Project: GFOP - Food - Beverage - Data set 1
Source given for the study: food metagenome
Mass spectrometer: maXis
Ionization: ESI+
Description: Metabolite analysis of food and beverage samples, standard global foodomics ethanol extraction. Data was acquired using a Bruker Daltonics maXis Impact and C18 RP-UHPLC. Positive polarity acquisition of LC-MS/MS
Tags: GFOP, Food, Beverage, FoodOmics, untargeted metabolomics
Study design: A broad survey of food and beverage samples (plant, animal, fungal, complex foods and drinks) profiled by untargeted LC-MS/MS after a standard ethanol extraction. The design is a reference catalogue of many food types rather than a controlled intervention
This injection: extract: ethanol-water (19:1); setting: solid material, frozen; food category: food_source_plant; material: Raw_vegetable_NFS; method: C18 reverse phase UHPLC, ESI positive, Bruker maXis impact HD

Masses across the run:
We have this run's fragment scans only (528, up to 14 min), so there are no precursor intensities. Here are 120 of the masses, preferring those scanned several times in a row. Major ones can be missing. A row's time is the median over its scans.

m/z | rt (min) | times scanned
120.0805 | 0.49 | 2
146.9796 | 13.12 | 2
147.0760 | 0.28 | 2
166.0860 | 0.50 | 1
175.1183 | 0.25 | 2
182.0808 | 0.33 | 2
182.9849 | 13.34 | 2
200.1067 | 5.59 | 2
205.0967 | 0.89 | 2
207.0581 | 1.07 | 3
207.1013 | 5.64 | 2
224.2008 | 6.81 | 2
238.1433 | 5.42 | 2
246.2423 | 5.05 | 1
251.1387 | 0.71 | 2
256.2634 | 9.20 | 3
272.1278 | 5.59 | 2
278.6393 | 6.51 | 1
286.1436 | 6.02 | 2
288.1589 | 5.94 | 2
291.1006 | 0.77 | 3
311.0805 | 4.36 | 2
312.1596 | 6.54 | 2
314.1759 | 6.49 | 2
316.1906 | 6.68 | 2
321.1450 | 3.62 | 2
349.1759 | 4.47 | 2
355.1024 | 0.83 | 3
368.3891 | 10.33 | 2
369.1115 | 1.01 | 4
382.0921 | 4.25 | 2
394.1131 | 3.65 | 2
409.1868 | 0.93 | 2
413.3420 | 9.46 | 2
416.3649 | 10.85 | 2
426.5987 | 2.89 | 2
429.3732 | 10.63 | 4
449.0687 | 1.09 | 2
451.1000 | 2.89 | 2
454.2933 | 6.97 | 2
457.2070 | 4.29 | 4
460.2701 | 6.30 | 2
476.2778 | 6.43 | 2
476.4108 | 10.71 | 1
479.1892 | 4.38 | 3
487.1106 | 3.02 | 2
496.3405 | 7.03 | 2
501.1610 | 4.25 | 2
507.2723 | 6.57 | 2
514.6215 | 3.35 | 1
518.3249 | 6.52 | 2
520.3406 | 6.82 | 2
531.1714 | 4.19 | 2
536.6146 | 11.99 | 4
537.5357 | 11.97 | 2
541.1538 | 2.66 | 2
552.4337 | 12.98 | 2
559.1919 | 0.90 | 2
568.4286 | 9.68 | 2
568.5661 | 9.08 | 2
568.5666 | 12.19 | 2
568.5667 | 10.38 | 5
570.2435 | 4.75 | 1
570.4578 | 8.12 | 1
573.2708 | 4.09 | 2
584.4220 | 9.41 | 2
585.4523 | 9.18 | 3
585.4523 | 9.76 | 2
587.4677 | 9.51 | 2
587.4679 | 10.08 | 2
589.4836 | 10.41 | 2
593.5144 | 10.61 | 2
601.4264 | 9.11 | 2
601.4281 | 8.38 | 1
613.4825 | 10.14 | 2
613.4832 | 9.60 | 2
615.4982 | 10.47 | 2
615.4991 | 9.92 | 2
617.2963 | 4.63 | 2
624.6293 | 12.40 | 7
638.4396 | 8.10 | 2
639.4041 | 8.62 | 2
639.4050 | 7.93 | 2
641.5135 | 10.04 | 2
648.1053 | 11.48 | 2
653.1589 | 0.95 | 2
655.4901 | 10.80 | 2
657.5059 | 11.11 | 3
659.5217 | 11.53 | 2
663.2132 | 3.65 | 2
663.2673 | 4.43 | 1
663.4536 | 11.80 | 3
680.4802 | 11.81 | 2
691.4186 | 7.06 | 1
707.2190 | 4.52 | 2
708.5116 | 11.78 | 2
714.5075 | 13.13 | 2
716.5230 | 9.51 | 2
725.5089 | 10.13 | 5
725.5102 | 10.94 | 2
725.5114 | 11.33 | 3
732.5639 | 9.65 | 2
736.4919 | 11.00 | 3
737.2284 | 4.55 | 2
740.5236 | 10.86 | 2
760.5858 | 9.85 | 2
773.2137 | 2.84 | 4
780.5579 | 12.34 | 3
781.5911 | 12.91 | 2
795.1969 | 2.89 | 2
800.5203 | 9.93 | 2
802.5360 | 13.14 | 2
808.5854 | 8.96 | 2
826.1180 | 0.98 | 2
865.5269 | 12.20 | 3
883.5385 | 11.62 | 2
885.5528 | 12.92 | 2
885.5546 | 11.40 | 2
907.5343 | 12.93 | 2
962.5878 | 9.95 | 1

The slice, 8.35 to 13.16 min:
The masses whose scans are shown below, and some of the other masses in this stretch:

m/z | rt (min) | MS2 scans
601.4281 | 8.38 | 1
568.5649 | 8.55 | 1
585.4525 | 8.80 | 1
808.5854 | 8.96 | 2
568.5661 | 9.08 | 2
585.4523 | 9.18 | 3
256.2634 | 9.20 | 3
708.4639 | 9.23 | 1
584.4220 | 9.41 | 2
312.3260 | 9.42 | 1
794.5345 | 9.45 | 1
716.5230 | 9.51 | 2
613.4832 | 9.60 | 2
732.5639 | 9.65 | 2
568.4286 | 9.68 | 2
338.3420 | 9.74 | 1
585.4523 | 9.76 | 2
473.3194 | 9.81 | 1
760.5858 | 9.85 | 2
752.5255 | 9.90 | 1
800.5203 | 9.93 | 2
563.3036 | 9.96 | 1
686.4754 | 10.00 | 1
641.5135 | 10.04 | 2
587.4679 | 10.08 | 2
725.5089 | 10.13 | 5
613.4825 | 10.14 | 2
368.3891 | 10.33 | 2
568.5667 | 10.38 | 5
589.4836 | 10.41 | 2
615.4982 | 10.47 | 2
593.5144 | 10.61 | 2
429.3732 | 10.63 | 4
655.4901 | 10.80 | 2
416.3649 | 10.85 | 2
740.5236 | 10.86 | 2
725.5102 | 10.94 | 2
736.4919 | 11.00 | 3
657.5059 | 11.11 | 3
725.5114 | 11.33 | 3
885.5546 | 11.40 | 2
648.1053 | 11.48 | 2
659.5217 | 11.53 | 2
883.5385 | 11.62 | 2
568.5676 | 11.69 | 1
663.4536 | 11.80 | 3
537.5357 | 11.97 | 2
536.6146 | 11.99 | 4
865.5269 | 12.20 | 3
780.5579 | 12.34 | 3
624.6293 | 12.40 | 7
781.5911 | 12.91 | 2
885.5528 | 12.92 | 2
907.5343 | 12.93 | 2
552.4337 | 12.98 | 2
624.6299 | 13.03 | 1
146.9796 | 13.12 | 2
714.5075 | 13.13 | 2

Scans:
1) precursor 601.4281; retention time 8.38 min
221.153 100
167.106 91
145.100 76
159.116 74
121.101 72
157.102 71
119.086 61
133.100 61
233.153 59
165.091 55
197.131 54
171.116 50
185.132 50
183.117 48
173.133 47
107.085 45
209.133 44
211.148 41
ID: Ion formula C40H57O4+; adduct and structure open. Estimated probability 1.00.
Peak assignments: 107.085: C8H11+ | 119.086: C9H11+ | 121.101: C9H13+ | 133.100: C10H13+ | 145.100: C11H13+ | 159.116: C12H15+ | 165.091: C10H13O2+ | 167.106: C10H15O2+ | 171.116: C13H15+ | 173.133: C13H17+ | 183.117: C14H15+ | 185.132: C14H17+ | 197.131: C15H17+ | 209.133: C16H17+ | 211.148: C16H19+ | 221.153: C14H21O2+ | 233.153: C15H21O2+

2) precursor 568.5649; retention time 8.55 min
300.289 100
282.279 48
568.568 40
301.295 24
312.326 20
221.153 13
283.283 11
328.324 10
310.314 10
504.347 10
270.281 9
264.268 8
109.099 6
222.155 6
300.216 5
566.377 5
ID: Ranked ion formulas (unconfirmed): C36H74NO3+, score 0.50. The first would be C36H73NO3 as [M+H]+. Assuming C36H74NO3+: assigned product ions: 312.326 C20H42NO+, 300.289 C18H38NO2+, 282.279 C18H36NO+, 264.268 C18H34N+.

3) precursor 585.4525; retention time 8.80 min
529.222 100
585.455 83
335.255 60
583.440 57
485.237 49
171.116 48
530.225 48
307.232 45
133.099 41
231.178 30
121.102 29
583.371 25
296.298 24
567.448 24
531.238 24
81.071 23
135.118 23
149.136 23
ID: Low-mass fragments fit 171.116 C13H15+.

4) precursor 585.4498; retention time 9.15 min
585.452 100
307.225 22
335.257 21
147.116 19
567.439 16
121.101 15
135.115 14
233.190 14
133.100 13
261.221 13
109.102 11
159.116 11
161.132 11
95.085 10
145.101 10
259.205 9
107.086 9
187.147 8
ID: Best ion formula, uncertain: C37H61O5+.
Peak assignments: 95.085: C7H11+ | 107.086: C8H11+ | 109.102: C8H13+ | 121.101: C9H13+ | 133.100: C10H13+ | 145.101: C11H13+ | 147.116: C11H15+ | 159.116: C12H15+ | 161.132: C12H17+ | 187.147: C14H19+ | 233.190: C16H25O+ | 259.205: C18H27O+ | 261.221: C18H29O+ | 307.225: C19H31O3+ | 335.257: C21H35O3+ | 567.439: C37H59O4+ loss of H2O | 585.452: precursor

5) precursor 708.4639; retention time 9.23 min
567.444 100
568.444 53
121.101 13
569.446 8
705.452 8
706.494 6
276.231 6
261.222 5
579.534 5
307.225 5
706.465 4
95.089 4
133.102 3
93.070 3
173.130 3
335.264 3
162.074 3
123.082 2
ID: Fragments are those of a phosphatidylethanolamine. Mass fits PE 34:6, C39H66NO8P, as [M+H]+.
Peak assignments: 121.101: C9H13+ | 261.222: C18H29O+ | 276.231: C18H30NO+ | 307.225: C19H31O3+

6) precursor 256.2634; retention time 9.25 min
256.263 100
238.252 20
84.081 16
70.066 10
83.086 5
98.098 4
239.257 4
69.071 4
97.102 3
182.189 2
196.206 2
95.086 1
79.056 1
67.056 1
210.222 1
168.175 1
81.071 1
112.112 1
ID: Ion formula C16H34NO+; adduct and structure open. Estimated probability 1.00.
Peak assignments: 70.066: C4H8N+ | 83.086: C6H11+ | 84.081: C5H10N+ | 95.086: C7H11+ | 112.112: C7H14N+ | 168.175: C11H22N+ loss of C5H12O | 182.189: C12H24N+ loss of C4H10O | 196.206: C13H26N+ loss of C3H8O | 210.222: C14H28N+ loss of C2H6O | 238.252: C16H32N+ loss of H2O | 256.263: precursor

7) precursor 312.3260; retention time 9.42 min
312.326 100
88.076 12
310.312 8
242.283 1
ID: C20H42NO+; most likely C20H41NO as [M+H]+. No structure assigned. Estimated probability 0.98.
Peak assignments: 88.076: C4H10NO+ | 242.283: C16H36N+ loss of C4H6O | 312.326: precursor
Structure candidates for C20H41NO [M+H]+, most likely first: N-hexadecylbutanamide, CCCCCCCCCCCCCCCCNC(=O)CCC, p=0.15 | N-hexadecyl-2-methylpropanamide, CCCCCCCCCCCCCCCCNC(=O)C(C)C, p=0.06 | 4-hexadecylmorpholine, CCCCCCCCCCCCCCCCN1CCOCC1, p=0.04 | none of these, p=0.75

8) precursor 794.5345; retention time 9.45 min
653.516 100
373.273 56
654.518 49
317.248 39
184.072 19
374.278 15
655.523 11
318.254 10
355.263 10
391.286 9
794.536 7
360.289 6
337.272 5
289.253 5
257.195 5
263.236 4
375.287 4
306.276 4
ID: Best ion formula, uncertain: C44H77NO9P+. Estimated probability 0.58.
Peak assignments: 184.072: C5H15NO4P+ | 263.236: C18H31O+ | 289.253: C20H33O+ | 317.248: C21H33O2+ | 337.272: C21H37O3+ | 355.263: C24H35O2+ | 360.289: C23H38NO2+ | 373.273: C24H37O3+ | 653.516: C42H69O5+ | 794.536: precursor

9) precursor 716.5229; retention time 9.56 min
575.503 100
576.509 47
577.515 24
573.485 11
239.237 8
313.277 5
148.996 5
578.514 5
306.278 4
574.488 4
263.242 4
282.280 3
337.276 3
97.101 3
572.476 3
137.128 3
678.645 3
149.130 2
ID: Lipid: PE 34:2 (C39H74NO8P, [M+H]+).
Peak assignments: 239.237: C16H31O+ | 306.278: C20H36NO+ | 573.485: C37H65O4+ | 575.503: C37H67O4+ | 577.515: C37H69O4+

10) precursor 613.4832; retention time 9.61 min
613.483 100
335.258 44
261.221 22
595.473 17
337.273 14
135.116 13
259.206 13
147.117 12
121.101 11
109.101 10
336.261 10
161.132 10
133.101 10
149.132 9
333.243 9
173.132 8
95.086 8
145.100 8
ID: Ion formula C39H65O5+; adduct and structure open. Estimated probability 1.00. Class: Glycerolipids.
Peak assignments: 95.086: C7H11+ | 109.101: C8H13+ | 121.101: C9H13+ | 133.101: C10H13+ | 135.116: C10H15+ | 147.117: C11H15+ | 149.132: C11H17+ | 161.132: C12H17+ | 173.132: C13H17+ | 259.206: C18H27O+ | 261.221: C18H29O+ | 333.243: C21H33O3+ | 335.258: C21H35O3+ | 337.273: C21H37O3+ | 595.473: C39H63O4+ loss of H2O | 613.483: precursor

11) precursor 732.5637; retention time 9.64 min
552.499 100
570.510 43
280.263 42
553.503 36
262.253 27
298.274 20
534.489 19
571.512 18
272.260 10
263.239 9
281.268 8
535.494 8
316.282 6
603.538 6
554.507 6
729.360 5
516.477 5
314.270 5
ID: C40H78NO10+; most likely C40H77NO10 as [M+H]+. No structure assigned. Estimated probability 0.99. Class: Sphingolipids.
Peak assignments: 262.253: C18H32N+ | 280.263: C18H34NO+ | 298.274: C18H36NO2+ | 314.270: C18H36NO3+ | 534.489: C34H64NO3+ | 552.499: C34H66NO4+ | 570.510: C34H68NO5+

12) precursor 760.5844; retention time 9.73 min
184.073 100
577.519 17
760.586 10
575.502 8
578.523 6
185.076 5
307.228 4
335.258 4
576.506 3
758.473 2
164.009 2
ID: Lipid: PC 34:1 (C42H82NO8P, [M+H]+).
Peak assignments: 184.073: C5H15NO4P+ | 307.228: C19H31O3+ | 575.502: C37H67O4+ | 577.519: C37H69O4+ | 760.586: precursor

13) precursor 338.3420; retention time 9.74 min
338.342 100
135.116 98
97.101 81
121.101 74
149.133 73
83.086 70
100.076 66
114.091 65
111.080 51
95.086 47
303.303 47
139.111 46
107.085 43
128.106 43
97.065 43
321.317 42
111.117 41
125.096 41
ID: C22H43NO, seen as [M+H]+: FA 22:1 amide.
Peak assignments: 83.086: C6H11+ | 95.086: C7H11+ | 97.065: C6H9O+ | 97.101: C7H13+ | 100.076: C5H10NO+ | 107.085: C8H11+ | 111.080: C7H11O+ | 111.117: C8H15+ | 114.091: C6H12NO+ | 121.101: C9H13+ | 125.096: C8H13O+ | 128.106: C7H14NO+ | 135.116: C10H15+ | 139.111: C9H15O+ | 149.133: C11H17+ | 303.303: C22H39+ loss of H2O + NH3 | 338.342: precursor

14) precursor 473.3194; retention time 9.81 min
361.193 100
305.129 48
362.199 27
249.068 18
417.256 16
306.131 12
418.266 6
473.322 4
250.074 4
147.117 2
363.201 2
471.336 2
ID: C29H46O3P+; most likely C29H45O3P as [M+H]+. No structure assigned. Estimated probability 0.94. Class: Benzene and substituted derivatives.
Peak assignments: 249.068: C13H14O3P+ | 305.129: C17H22O3P+ | 361.193: C21H30O3P+ | 417.256: C25H38O3P+ loss of C4H8 | 473.322: precursor
Structure candidates for C29H45O3P [M+H]+, most likely first: CC(C)(C)c1ccc(OP(C)(=O)Oc2ccc(C(C)(C)C)cc2C(C)(C)C)c(C(C)(C)C)c1, p=0.25 | bis(2,4-ditert-butylphenyl) methyl phosphite, COP(Oc1ccc(C(C)(C)C)cc1C(C)(C)C)Oc1ccc(C(C)(C)C)cc1C(C)(C)C, p=0.14 | Cc1cc(C(C)(C)C)c(OP(O)Oc2ccc(C(C)(C)C)cc2C(C)(C)C)c(C(C)(C)C)c1, p=0.11 | none of these, p=0.50

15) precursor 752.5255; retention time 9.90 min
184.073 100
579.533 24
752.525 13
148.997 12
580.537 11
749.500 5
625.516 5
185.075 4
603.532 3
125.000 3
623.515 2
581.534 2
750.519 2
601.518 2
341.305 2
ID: Fragments are those of a phosphatidylcholine. Mass fits PC 34:5, C42H74NO8P, as [M+H]+.
Peak assignments: 184.073: C5H15NO4P+ | 579.533: C37H71O4+ | 625.516: C41H69O4+

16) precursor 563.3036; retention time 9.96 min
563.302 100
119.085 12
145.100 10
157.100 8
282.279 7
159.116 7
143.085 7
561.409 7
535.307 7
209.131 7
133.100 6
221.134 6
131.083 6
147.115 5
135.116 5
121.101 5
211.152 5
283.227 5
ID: Losses from the precursor: CO to 535.307. Low-mass fragments fit 157.100 C12H13+, 143.085 C11H11+, 135.116 C10H15+, 133.100 C10H13+, 121.101 C9H13+, 119.085 C9H11+.

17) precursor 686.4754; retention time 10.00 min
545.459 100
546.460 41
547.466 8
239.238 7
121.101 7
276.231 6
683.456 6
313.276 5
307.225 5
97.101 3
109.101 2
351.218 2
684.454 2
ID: [M+H]+ of PE 32:3, C37H68NO8P (rule-based lipid annotation).
Peak assignments: 121.101: C9H13+ | 239.238: C16H31O+ | 276.231: C18H30NO+ | 307.225: C19H31O3+ | 545.459: C35H61O4+

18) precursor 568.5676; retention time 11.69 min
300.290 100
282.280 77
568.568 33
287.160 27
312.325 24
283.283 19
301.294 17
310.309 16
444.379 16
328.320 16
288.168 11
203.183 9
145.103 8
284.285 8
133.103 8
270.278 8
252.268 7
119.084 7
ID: Ranked ion formulas (unconfirmed): C36H74NO3+, score 0.68. The first would be C36H73NO3 as [M+H]+. Assuming C36H74NO3+: fragment formulas: 328.320 C20H42NO2+, 312.325 C20H42NO+, 310.309 C20H40NO+, 300.290 C18H38NO2+, 282.280 C18H36NO+, 270.278 C17H36NO+, 252.268 C17H34N+, 119.084 C9H11+.

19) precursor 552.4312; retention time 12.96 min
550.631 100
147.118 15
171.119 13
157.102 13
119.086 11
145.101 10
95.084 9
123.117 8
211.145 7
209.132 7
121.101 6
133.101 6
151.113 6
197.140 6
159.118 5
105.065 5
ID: Low-mass fragments fit 147.118 C11H15+, 145.101 C11H13+, 133.101 C10H13+, 123.117 C9H15+, 121.101 C9H13+, 105.065 C3H9N2O2+.

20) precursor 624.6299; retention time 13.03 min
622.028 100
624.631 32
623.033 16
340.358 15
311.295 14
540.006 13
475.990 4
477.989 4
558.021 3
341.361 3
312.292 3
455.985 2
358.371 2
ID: Best ion formula, uncertain: C40H82NO3+. Much of the strong signal is not assigned to this ion.

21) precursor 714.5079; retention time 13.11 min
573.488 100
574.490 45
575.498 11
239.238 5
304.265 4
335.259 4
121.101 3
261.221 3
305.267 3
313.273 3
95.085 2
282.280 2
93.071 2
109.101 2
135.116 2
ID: phosphatidylethanolamine; PE 34:3; C39H72NO8P; [M+H]+.
Peak assignments: 239.238: C16H31O+ | 573.488: C37H65O4+

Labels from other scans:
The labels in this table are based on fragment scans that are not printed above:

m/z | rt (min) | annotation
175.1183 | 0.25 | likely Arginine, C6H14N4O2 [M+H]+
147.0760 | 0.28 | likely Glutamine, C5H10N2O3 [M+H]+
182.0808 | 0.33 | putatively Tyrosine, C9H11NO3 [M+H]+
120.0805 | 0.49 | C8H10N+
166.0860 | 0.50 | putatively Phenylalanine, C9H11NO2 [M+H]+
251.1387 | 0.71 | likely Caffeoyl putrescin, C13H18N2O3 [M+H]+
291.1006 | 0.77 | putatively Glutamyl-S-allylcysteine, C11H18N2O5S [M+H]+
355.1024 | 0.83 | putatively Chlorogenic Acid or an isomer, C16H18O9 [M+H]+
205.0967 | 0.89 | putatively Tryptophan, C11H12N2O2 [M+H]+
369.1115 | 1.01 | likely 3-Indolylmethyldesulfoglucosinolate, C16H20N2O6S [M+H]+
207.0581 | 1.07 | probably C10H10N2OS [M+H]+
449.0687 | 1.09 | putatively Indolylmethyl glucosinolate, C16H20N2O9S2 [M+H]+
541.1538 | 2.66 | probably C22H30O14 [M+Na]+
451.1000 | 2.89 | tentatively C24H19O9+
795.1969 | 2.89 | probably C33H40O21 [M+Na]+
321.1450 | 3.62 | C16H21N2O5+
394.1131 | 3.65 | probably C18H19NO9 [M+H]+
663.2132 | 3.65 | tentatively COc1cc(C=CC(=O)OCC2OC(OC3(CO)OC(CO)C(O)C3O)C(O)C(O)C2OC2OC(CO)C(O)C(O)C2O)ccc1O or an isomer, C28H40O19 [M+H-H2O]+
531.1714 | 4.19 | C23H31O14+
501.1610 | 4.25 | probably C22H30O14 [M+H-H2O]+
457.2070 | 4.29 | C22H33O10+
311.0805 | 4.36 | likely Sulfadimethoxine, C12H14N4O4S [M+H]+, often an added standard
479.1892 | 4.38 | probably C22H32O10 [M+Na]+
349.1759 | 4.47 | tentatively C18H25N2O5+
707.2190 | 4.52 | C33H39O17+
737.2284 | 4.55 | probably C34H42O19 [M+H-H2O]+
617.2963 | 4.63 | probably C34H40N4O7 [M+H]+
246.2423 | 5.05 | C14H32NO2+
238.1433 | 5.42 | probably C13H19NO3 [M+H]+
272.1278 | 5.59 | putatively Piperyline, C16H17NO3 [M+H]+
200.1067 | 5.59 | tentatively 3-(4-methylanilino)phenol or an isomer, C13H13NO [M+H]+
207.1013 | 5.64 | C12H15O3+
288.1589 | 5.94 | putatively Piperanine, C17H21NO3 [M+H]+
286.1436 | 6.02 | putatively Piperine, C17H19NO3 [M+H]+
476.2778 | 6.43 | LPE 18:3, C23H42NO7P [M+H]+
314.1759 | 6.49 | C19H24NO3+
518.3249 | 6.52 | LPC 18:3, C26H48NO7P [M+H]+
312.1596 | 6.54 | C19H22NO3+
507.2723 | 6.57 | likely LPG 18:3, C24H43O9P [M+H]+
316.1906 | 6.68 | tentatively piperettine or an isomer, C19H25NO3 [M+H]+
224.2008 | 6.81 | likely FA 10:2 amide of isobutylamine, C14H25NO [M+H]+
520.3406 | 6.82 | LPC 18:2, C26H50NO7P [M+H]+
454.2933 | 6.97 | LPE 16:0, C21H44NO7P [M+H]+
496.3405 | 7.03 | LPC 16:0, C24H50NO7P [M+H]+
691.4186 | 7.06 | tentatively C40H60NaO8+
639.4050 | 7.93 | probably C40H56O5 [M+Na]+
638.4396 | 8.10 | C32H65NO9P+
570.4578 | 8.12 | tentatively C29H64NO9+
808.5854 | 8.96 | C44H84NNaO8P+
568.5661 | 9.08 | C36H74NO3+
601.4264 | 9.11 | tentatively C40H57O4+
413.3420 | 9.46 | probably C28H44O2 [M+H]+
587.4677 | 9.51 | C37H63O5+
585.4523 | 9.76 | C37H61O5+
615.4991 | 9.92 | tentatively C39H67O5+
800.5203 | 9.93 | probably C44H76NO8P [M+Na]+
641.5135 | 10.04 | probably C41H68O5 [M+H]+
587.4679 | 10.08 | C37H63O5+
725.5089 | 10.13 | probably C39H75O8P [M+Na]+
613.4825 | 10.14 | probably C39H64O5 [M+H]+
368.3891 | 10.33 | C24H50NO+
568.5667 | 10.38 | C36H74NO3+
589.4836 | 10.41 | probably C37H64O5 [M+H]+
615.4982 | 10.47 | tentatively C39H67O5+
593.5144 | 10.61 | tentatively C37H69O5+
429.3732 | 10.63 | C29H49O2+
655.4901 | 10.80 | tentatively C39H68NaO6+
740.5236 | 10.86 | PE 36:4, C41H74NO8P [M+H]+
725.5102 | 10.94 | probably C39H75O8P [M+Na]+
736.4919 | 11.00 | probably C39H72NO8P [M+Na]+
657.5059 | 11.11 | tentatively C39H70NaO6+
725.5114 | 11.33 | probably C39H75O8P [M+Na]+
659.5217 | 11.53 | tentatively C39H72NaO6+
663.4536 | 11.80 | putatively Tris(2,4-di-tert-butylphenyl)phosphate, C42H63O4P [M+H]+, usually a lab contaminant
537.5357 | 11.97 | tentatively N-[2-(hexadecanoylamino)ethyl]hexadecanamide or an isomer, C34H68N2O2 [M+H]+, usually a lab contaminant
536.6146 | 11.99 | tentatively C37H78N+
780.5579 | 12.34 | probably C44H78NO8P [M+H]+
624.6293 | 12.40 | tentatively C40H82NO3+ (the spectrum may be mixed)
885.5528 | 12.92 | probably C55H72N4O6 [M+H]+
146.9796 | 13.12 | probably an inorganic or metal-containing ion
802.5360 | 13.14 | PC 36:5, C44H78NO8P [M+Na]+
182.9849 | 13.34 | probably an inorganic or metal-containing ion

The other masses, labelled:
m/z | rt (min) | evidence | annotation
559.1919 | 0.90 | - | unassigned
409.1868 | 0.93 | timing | probably [2M+H]+ of the molecule that gives 205.0967 (putatively Tryptophan)
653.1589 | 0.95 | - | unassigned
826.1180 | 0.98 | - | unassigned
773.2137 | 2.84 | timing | probably [M+H]+ of the molecule that gives 795.1969 (C33H40O21)
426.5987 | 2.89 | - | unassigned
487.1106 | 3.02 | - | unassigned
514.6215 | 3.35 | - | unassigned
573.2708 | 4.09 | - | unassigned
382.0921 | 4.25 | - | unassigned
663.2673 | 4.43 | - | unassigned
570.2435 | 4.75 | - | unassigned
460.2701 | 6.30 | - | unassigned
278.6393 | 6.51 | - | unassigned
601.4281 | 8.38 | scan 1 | C40H57O4+
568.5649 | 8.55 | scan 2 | unassigned
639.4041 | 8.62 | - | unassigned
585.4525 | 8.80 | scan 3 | unassigned
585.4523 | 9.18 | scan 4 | tentatively C37H61O5+
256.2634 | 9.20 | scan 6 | C16H34NO+
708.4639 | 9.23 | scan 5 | PE 34:6, C39H66NO8P [M+H]+
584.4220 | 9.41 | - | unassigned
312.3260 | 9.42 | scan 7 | probably C20H41NO [M+H]+
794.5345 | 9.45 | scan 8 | tentatively C44H77NO9P+
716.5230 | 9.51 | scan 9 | PE 34:2, C39H74NO8P [M+H]+
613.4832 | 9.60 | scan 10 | C39H65O5+
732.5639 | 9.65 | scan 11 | probably C40H77NO10 [M+H]+
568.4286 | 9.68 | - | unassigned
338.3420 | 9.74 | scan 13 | putatively FA 22:1 amide, C22H43NO [M+H]+, usually a lab contaminant
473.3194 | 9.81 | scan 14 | probably C29H45O3P [M+H]+
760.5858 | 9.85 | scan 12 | PC 34:1, C42H82NO8P [M+H]+
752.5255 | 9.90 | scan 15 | PC 34:5, C42H74NO8P [M+H]+
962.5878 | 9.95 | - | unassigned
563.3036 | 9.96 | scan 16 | unassigned
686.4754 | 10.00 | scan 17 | PE 32:3, C37H68NO8P [M+H]+
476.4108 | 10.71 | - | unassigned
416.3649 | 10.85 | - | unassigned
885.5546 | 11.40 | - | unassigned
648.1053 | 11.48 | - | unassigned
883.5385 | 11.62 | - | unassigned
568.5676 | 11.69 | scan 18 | unassigned
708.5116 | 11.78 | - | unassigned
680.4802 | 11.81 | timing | probably [M+NH4]+ of the molecule that gives 663.4536 (putatively Tris(2,4-di-tert-butylphenyl)phosphate), usually a lab contaminant
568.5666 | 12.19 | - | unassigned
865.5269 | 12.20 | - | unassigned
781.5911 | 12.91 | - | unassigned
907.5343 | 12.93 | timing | probably [M+Na]+ of the molecule that gives 885.5528 (C55H72N4O6)
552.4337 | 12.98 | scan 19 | unassigned
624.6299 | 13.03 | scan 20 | tentatively C40H82NO3+ (the spectrum may be mixed)
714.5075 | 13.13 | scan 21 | PE 34:3, C39H72NO8P [M+H]+

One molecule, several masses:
- At 0.89 min, 2 masses probably come from one molecule, putatively Tryptophan (C11H12N2O2): 205.0967 [M+H]+ and 409.1868 [2M+H]+.
- At 2.89 min, 2 masses probably come from one molecule, C33H40O21: 795.1969 [M+Na]+ and 773.2137 [M+H]+.
- At 11.80 min, 2 masses probably come from one molecule, putatively Tris(2,4-di-tert-butylphenyl)phosphate (C42H63O4P), usually a lab contaminant: 663.4536 [M+H]+ and 680.4802 [M+NH4]+.
- At 12.92 min, 2 masses probably come from one molecule, C55H72N4O6: 885.5528 [M+H]+ and 907.5343 [M+Na]+.